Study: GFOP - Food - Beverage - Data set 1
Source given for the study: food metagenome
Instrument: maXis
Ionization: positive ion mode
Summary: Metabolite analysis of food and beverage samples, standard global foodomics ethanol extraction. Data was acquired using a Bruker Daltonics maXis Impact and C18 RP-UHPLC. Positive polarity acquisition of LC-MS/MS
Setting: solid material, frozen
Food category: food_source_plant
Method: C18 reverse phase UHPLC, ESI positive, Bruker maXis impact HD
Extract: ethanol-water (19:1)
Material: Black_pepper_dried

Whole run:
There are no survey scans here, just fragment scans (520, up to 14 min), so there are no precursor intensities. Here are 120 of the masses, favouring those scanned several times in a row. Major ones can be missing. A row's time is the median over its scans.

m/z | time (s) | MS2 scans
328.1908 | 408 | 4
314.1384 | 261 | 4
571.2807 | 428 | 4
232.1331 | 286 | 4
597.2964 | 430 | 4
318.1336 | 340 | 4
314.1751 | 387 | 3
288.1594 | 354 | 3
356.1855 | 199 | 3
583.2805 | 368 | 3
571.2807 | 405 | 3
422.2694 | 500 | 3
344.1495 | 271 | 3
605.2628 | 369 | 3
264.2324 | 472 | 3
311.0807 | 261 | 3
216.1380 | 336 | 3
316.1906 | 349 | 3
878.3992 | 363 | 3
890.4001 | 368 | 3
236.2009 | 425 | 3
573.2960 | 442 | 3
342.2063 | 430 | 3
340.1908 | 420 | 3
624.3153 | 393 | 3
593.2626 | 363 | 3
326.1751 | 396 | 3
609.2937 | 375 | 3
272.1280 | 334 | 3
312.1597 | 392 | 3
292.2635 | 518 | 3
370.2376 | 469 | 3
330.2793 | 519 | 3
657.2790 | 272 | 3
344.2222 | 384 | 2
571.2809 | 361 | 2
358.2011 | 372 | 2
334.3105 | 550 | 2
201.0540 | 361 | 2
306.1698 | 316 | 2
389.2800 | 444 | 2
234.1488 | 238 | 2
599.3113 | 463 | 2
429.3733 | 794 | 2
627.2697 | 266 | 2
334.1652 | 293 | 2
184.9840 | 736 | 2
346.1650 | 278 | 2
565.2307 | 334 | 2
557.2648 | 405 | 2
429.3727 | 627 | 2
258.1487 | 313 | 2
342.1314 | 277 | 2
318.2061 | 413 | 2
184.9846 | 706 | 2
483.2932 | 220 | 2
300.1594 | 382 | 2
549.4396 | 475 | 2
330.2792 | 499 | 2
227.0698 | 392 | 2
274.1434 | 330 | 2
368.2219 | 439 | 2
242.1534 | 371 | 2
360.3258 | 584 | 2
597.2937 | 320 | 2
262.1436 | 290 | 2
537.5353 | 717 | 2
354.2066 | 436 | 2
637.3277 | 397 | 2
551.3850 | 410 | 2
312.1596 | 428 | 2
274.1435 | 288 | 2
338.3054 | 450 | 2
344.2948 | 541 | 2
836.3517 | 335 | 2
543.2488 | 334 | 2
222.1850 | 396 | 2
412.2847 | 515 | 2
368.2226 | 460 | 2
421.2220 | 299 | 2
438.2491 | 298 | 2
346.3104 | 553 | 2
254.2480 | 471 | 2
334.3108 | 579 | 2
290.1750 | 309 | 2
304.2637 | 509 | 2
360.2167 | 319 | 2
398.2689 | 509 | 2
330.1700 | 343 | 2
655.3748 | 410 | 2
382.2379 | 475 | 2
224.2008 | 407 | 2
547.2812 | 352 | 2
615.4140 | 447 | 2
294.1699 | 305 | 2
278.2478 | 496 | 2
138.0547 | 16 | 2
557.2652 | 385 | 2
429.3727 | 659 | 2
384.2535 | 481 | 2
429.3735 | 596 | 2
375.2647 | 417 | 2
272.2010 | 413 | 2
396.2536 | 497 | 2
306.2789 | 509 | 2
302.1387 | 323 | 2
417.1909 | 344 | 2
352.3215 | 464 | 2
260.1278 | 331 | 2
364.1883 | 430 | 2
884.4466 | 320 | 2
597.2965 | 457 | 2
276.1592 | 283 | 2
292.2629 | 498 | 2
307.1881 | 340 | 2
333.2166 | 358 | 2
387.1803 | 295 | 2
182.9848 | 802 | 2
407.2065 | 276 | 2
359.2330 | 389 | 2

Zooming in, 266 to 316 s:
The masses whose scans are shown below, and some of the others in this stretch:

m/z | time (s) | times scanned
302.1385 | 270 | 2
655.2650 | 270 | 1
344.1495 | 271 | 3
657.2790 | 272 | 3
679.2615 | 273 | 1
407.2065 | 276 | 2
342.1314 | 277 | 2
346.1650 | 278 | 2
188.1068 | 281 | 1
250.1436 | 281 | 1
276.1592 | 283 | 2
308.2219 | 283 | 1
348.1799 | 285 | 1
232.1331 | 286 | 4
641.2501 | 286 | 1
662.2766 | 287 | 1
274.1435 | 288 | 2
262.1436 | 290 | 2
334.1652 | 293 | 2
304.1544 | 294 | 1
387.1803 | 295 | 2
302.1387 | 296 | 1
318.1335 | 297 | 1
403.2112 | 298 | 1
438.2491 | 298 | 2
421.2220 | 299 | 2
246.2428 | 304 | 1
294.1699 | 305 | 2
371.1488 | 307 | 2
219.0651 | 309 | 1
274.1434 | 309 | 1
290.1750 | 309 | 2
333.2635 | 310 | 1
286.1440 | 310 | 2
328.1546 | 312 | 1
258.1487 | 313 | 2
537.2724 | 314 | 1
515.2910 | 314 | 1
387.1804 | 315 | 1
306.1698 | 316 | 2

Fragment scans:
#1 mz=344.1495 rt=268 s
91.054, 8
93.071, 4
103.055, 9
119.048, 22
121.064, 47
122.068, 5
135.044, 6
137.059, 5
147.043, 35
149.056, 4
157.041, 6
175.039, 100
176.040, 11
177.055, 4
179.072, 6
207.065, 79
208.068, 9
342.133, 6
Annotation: Putatively N-trans-Sinapoyltyramine (C19H21NO5, [M+H]+): COc1cc(C=CC(=O)NCCc2ccc(O)cc2)cc(OC)c1O No standard was run, so an isomer is possible. (Cinnamic acids and derivatives).
Peak assignments:
- 91.054 C7H7+ benzyl/tropylium
- 103.055 C8H7+
- 119.048 C8H7O+
- 121.064 C8H9O+ (*CCc1ccc(O)cc1)
- 147.043 C9H7O2+ coumaroyl acylium
- 175.039 C10H7O3+
- 207.065 C11H11O4+ (*C(=O)C=Cc1cc(OC)c(O)c(OC)c1)

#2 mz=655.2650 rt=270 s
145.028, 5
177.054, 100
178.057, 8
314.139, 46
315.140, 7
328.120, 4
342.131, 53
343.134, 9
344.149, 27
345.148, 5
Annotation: Best ion formula, uncertain: C37H39N2O9+.
Peak assignments:
- 145.028 C9H5O2+
- 177.054 C10H9O3+
- 314.139 C18H20NO4+
- 342.131 C19H20NO5+
- 344.149 C19H22NO5+
- 345.148 C23H21O3+

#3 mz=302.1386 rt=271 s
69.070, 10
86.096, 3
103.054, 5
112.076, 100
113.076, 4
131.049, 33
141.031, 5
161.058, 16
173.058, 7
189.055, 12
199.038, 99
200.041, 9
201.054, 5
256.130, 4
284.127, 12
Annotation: Level 2: C17H19NO4 | [M+H]+ | C(=O)(C1OC1C=Cc1ccc2c(c1)OCO2)N1CCCCC1. Class: Benzodioxoles.
Peak assignments:
- 86.096 C5H12N+ (*N1CCCCC1)
- 103.054 C8H7+
- 112.076 C6H10NO+ (*C(=O)N1CCCCC1)
- 131.049 C9H7O+
- 173.058 C11H9O2+
- 189.055 C11H9O3+ (*C1OC1C=Cc1ccc2c(c1)OCO2)
- 199.038 C12H7O3+
- 201.054 C12H9O3+
- 284.127 C17H18NO3+ (loss of H2O)

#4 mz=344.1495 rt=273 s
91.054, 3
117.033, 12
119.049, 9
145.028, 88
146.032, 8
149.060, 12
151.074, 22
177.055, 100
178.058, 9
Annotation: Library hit: n-feruloyl-3-methoxytyramine; C19H21NO5; [M+H]+; COc1cc(C=CC(O)=NCCc2ccc(O)c(OC)c2)ccc1O. No standard was run, so an isomer is possible. Class: Phenylpropanoids and polyketides / Cinnamic acids and derivatives.
Peak assignments:
- 117.033 C8H5O+
- 119.049 C8H7O+
- 145.028 C9H5O2+
- 149.060 C9H9O2+
- 151.074 C9H11O2+
- 177.055 C10H9O3+

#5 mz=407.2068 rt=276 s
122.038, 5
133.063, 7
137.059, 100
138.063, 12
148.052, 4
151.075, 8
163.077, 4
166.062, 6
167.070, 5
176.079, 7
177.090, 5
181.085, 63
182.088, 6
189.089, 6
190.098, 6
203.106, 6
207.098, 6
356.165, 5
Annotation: Likely formula C22H30O7 ([M+H]+, ion C22H31O7+). Class: Dibenzylbutane lignans.
Peak assignments:
- 137.059 C8H9O2+
- 151.075 C9H11O2+
- 167.070 C9H11O3+
- 177.090 C11H13O2+
- 181.085 C10H13O3+
- 203.106 C13H15O2+
Candidates for C22H30O7 [M+H]+, with the chance of each:
- COc1cc(CC(CO)C(CO)Cc2cc(OC)c(OC)c(OC)c2)ccc1O (in silico), p=0.22
- something else, p=0.78

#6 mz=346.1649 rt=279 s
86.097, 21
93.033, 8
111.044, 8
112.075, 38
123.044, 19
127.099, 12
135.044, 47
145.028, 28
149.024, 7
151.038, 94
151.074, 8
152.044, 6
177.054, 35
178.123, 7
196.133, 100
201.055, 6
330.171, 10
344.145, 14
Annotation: Likely formula C19H23NO5 ([M+H]+, ion C19H24NO5+).
Peak assignments:
- 86.097 C5H12N+
- 93.033 C6H5O+
- 111.044 C6H7O2+
- 112.075 C6H10NO+
- 123.044 C7H7O2+
- 145.028 C9H5O2+
- 151.038 C8H7O3+
- 151.074 C9H11O2+
- 177.054 C10H9O3+
- 178.123 C11H16NO+
- 196.133 C11H18NO2+
Candidates for C19H23NO5 [M+H]+, with the chance of each:
- O=C(C=CC=CC(O)C(O)c1ccc2c(c1)OCO2)N1CCCCC1 (in silico), p=0.17
- something else, p=0.83

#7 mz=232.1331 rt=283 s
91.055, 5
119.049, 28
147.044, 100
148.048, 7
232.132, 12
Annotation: The ion is C14H18NO2+. Class: Cinnamic acids and derivatives.
Peak assignments:
- 91.055 C7H7+
- 119.049 C8H7O+
- 147.044 C9H7O2+ (loss of C5H11N)
- 232.132 C14H18NO2+ precursor

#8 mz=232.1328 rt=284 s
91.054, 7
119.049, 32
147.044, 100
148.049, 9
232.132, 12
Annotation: The ion is C14H18NO2+. Class: Cinnamic acids and derivatives.
Peak assignments:
- 91.054 C7H7+
- 119.049 C8H7O+
- 147.044 C9H7O2+ (loss of C5H11N)
- 232.132 C14H18NO2+ precursor

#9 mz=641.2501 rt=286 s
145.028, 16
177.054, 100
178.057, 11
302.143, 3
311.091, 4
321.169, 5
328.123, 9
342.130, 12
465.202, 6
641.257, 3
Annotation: Likely formula C36H36N2O9 ([M+H]+, ion C36H37N2O9+). A better scan would help confirm this.
Peak assignments:
- 145.028 C9H5O2+
- 177.054 C10H9O3+
- 311.091 C18H15O5+
- 321.169 C18H25O5+
- 342.130 C16H22O8+•
- 465.202 C26H29N2O6+
Candidates for C36H36N2O9 [M+H]+, with the chance of each:
- COc1cc(C2Oc3c(OC)cc(C=CC(=O)NCCc4ccc(O)cc4)cc3C2C(=O)NCC(O)c2ccc(O)cc2)ccc1O (in silico), p=0.11
- something else, p=0.89

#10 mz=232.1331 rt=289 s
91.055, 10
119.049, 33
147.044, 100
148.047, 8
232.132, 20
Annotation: The ion is C14H18NO2+. Class: Cinnamic acids and derivatives.
Peak assignments:
- 91.055 C7H7+
- 119.049 C8H7O+
- 147.044 C9H7O2+ (loss of C5H11N)
- 232.132 C14H18NO2+ precursor

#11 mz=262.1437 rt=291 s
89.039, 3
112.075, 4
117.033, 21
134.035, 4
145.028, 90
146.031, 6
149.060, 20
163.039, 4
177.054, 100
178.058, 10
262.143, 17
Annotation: The ion is C15H20NO3+. Class: Cinnamic acids and derivatives.
Peak assignments:
- 112.075 C6H10NO+
- 117.033 C8H5O+
- 145.028 C9H5O2+
- 149.060 C9H9O2+
- 163.039 C9H7O3+ (loss of C6H13N)
- 177.054 C10H9O3+ (loss of C5H11N)
- 262.143 C15H20NO3+ precursor

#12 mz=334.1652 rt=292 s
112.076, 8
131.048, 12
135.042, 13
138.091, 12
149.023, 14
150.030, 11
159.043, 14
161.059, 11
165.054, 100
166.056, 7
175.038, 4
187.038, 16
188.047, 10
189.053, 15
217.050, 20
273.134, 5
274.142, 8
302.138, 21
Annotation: [M+H]+ of C18H23NO5; best candidate, uncertain: COC(c1ccc2c(c1)OCO2)C(O)C=CC(=O)N1CCCCC1. Class: Benzodioxoles.
Peak assignments:
- 112.076 C6H10NO+
- 131.048 C9H7O+
- 138.091 C8H12NO+
- 149.023 C8H5O3+
- 150.030 C8H6O3+•
- 159.043 C10H7O2+
- 161.059 C10H9O2+
- 165.054 C9H9O3+
- 187.038 C11H7O3+
- 188.047 C11H8O3+•
- 217.050 C12H9O4+
- 274.142 C16H20NO3+ (loss of C2H4O2)
- 302.138 C17H20NO4+ (loss of CH4O)
Candidates for C18H23NO5 [M+H]+, with the chance of each:
- COC(c1ccc2c(c1)OCO2)C(O)C=CC(=O)N1CCCCC1, p=0.56
- something else, p=0.44

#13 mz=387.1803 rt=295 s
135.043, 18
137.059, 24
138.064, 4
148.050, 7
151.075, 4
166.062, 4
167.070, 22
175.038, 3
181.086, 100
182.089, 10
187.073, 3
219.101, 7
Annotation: Likely formula C22H26O6 ([M+H]+, ion C22H27O6+).
Peak assignments:
- 137.059 C8H9O2+
- 151.075 C9H11O2+
- 167.070 C9H11O3+
- 181.086 C10H13O3+
- 219.101 C13H15O3+

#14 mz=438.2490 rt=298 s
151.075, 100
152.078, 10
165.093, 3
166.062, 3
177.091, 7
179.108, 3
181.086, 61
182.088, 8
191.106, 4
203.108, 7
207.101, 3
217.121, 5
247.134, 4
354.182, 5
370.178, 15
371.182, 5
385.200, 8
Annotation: [M+NH4]+ of C23H32O7; best candidate, uncertain: COc1ccc(CC(CO)C(CO)Cc2cc(OC)c(OC)c(OC)c2)cc1OC.
Peak assignments:
- 151.075 C9H11O2+
- 177.091 C11H13O2+
- 181.086 C10H13O3+
- 191.106 C12H15O2+
- 217.121 C14H17O2+
- 385.200 C23H29O5+ (loss of 2 H2O + NH3)
Candidates for C23H32O7 [M+NH4]+, with the chance of each:
- COc1ccc(CC(CO)C(CO)Cc2cc(OC)c(OC)c(OC)c2)cc1OC, p=0.67
- something else, p=0.33

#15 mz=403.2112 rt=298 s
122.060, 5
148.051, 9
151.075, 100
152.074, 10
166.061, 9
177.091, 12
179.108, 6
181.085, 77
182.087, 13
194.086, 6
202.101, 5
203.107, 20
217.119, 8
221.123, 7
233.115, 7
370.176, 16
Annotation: Elutes with scan 14, and the two masses fit one molecule, C23H32O7, as [M+NH4]+ there and [M+H-H2O]+ here. The ion is then C23H31O6+.
Peak assignments:
- 151.075 C9H11O2+
- 177.091 C11H13O2+
- 181.085 C10H13O3+
- 203.107 C13H15O2+
- 370.176 C22H26O5+•
Candidates, with the chance of each:
- COc1ccc(CC2COCC2Cc2cc(OC)c(OC)c(OC)c2)cc1OC as [M+H]+ (in silico), p=0.21
- COc1ccc(CC(CO)C(CO)Cc2cc(OC)c(OC)c(OC)c2)cc1OC as [M+H-H2O]+, p=0.04
- something else, p=0.75

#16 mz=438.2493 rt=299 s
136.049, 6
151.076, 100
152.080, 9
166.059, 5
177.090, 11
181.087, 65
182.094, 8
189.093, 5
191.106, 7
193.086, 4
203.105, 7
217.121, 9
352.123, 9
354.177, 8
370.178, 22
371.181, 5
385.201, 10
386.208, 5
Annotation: The ion is C23H36NO7+.
Peak assignments:
- 151.076 C9H11O2+
- 177.090 C11H13O2+
- 181.087 C13H11N+•
- 191.106 C12H15O2+
- 193.086 C11H13O3+
- 217.121 C14H17O2+
- 385.201 C23H29O5+ (loss of 2 H2O + NH3)

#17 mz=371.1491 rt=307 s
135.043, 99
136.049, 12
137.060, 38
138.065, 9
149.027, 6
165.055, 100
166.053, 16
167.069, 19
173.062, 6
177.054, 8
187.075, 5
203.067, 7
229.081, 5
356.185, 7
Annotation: The ion is C21H23O6+.
Peak assignments:
- 137.060 C8H9O2+
- 165.055 C9H9O3+
- 177.054 C10H9O3+
- 187.075 C12H11O2+

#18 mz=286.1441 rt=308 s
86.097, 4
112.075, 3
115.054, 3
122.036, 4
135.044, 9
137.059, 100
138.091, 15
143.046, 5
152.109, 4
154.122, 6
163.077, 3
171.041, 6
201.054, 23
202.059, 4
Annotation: Likely formula C17H19NO3 ([M+H]+, ion C17H20NO3+).
Peak assignments:
- 137.059 C8H9O2+
- 138.091 C8H12NO+
- 154.122 C9H16NO+
- 201.054 C12H9O3+ (loss of C5H11N)

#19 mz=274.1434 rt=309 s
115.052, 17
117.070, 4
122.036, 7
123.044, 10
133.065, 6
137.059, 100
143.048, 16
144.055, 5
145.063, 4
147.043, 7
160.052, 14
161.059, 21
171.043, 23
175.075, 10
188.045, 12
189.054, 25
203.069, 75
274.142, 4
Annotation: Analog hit: Piperyline | O=C(C=CC=Cc1ccc2c(c1)OCO2)N1CCCC1 | [M+H]+ | delta +2.0157 | +H2. So [M+H]+ of C16H19NO3. Probably two more hydrogens (a reduced form); the site is not known. The link is tentative.
Peak assignments:
- 117.070 C9H9+
- 133.065 C9H9O+
- 137.059 C8H9O2+
- 143.048 C10H7O+
- 161.059 C10H9O2+
- 171.043 C11H7O2+
- 175.075 C11H11O2+ (loss of C5H9NO)
- 203.069 C12H11O3+ (loss of C4H9N)
- 274.142 C16H20NO3+ precursor

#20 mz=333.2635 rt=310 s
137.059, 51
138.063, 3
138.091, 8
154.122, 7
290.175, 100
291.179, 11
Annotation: The ion is C18H37O5+. A better scan would help confirm this. Much of the strong signal is not assigned to this ion.

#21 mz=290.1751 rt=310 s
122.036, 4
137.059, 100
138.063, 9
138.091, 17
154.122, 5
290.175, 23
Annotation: The ion is C17H24NO3+. Class: Phenols.
Peak assignments:
- 137.059 C8H9O2+
- 138.091 C8H12NO+
- 154.122 C9H16NO+
- 290.175 C17H24NO3+ precursor

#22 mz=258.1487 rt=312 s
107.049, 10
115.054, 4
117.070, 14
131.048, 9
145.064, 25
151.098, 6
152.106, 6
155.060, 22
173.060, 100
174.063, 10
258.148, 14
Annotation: The ion is C16H20NO2+.
Peak assignments:
- 107.049 C7H7O+
- 115.054 C9H7+
- 117.070 C9H9+
- 131.048 C9H7O+
- 145.064 C10H9O+
- 152.106 C9H14NO+
- 173.060 C11H9O2+ (loss of C5H11N)
- 258.148 C16H20NO2+ precursor

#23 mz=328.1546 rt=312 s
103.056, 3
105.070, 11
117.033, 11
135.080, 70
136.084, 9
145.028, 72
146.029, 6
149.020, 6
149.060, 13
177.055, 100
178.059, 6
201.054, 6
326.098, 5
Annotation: The ion is C19H22NO4+. Class: Phenols.
Peak assignments:
- 105.070 C8H9+
- 117.033 C8H5O+
- 135.080 C9H11O+
- 145.028 C9H5O2+
- 149.060 C9H9O2+
- 177.055 C10H9O3+
- 201.054 C12H9O3+

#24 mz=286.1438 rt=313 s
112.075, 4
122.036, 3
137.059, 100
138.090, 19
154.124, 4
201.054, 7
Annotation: Likely formula C17H19NO3 ([M+H]+, ion C17H20NO3+).
Peak assignments:
- 112.075 C6H10NO+
- 137.059 C8H9O2+
- 138.090 C8H12NO+
- 201.054 C12H9O3+ (loss of C5H11N)

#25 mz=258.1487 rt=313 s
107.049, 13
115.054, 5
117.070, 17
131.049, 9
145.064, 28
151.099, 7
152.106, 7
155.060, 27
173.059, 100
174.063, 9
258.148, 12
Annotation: The ion is C16H20NO2+.
Peak assignments:
- 107.049 C7H7O+
- 115.054 C9H7+
- 117.070 C9H9+
- 131.049 C9H7O+
- 145.064 C10H9O+
- 152.106 C9H14NO+
- 173.059 C11H9O2+ (loss of C5H11N)
- 258.148 C16H20NO2+ precursor

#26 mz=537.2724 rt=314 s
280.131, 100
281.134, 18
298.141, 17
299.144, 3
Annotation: Likely formula C16H19NO2 ([2M+Na]+, ion C32H38N2NaO4+). Another ion of the same compound would help confirm this.
Peak assignments:
- 280.131 C16H19NNaO2+
- 298.141 C16H21NNaO3+

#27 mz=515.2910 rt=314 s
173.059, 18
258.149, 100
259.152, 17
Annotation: Appears at about the same time as scan 26, and together they fit one molecule, C16H19NO2, as [2M+Na]+ there and [2M+H]+ here. The ion is then C32H39N2O4+.
Peak assignments:
- 173.059 C11H9O2+
- 258.149 C16H20NO2+

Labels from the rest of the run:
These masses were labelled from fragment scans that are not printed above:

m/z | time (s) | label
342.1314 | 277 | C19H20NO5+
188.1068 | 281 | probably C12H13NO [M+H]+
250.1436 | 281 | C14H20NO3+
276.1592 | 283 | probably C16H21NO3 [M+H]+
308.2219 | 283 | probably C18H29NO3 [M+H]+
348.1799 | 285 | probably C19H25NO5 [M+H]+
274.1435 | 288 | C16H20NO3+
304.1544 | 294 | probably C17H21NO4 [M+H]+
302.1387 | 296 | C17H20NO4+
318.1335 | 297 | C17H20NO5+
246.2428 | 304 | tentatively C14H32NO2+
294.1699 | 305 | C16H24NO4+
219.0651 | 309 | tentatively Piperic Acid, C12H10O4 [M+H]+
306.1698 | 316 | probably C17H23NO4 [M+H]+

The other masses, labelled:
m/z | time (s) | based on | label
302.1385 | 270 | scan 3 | putatively O=C(C1OC1C=Cc1ccc2c(c1)OCO2)N1CCCCC1, C17H19NO4 [M+H]+
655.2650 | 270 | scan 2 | tentatively C37H39N2O9+
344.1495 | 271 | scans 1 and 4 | putatively N-trans-Sinapoyltyramine, C19H21NO5 [M+H]+
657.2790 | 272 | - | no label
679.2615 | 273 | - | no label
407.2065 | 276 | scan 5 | probably C22H30O7 [M+H]+
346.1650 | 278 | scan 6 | probably C19H23NO5 [M+H]+
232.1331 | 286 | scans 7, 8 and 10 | C14H18NO2+
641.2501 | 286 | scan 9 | probably C36H36N2O9 [M+H]+
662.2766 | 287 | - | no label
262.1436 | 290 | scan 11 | C15H20NO3+
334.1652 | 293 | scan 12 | tentatively COC(c1ccc2c(c1)OCO2)C(O)C=CC(=O)N1CCCCC1, C18H23NO5 [M+H]+
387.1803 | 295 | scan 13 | probably C22H26O6 [M+H]+
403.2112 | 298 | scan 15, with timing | probably [M+H-H2O]+ of the molecule that gives 438.2491 (C23H32O7)
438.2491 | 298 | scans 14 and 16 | tentatively COc1ccc(CC(CO)C(CO)Cc2cc(OC)c(OC)c(OC)c2)cc1OC, C23H32O7 [M+NH4]+
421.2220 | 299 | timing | probably [M+H]+ of the molecule that gives 438.2491 (C23H32O7)
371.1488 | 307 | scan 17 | C21H23O6+
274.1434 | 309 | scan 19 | probably C16H19NO3 [M+H]+
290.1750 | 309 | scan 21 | C17H24NO3+
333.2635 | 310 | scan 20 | probably C18H37O5+ (the spectrum may be mixed)
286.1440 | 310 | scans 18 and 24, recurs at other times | probably C17H19NO3 [M+H]+ (perhaps background, or a peak's tail)
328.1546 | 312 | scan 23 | C19H22NO4+
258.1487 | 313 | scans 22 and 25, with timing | probably [M+H]+ of the molecule that gives 515.2910 (C16H19NO2)
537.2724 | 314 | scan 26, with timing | probably [2M+Na]+ of the molecule that gives 515.2910 (C16H19NO2)
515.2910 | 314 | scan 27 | probably C16H19NO2 [2M+H]+
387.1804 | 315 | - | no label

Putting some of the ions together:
- At 298 s, 3 masses probably come from one molecule, tentatively COc1ccc(CC(CO)C(CO)Cc2cc(OC)c(OC)c(OC)c2)cc1OC (C23H32O7): 438.2491 [M+NH4]+, 421.2220 [M+H]+ and 403.2112 [M+H-H2O]+.
- At 314 s, 3 masses probably come from one molecule, C16H19NO2: 515.2910 [2M+H]+, 258.1487 [M+H]+ and 537.2724 [2M+Na]+.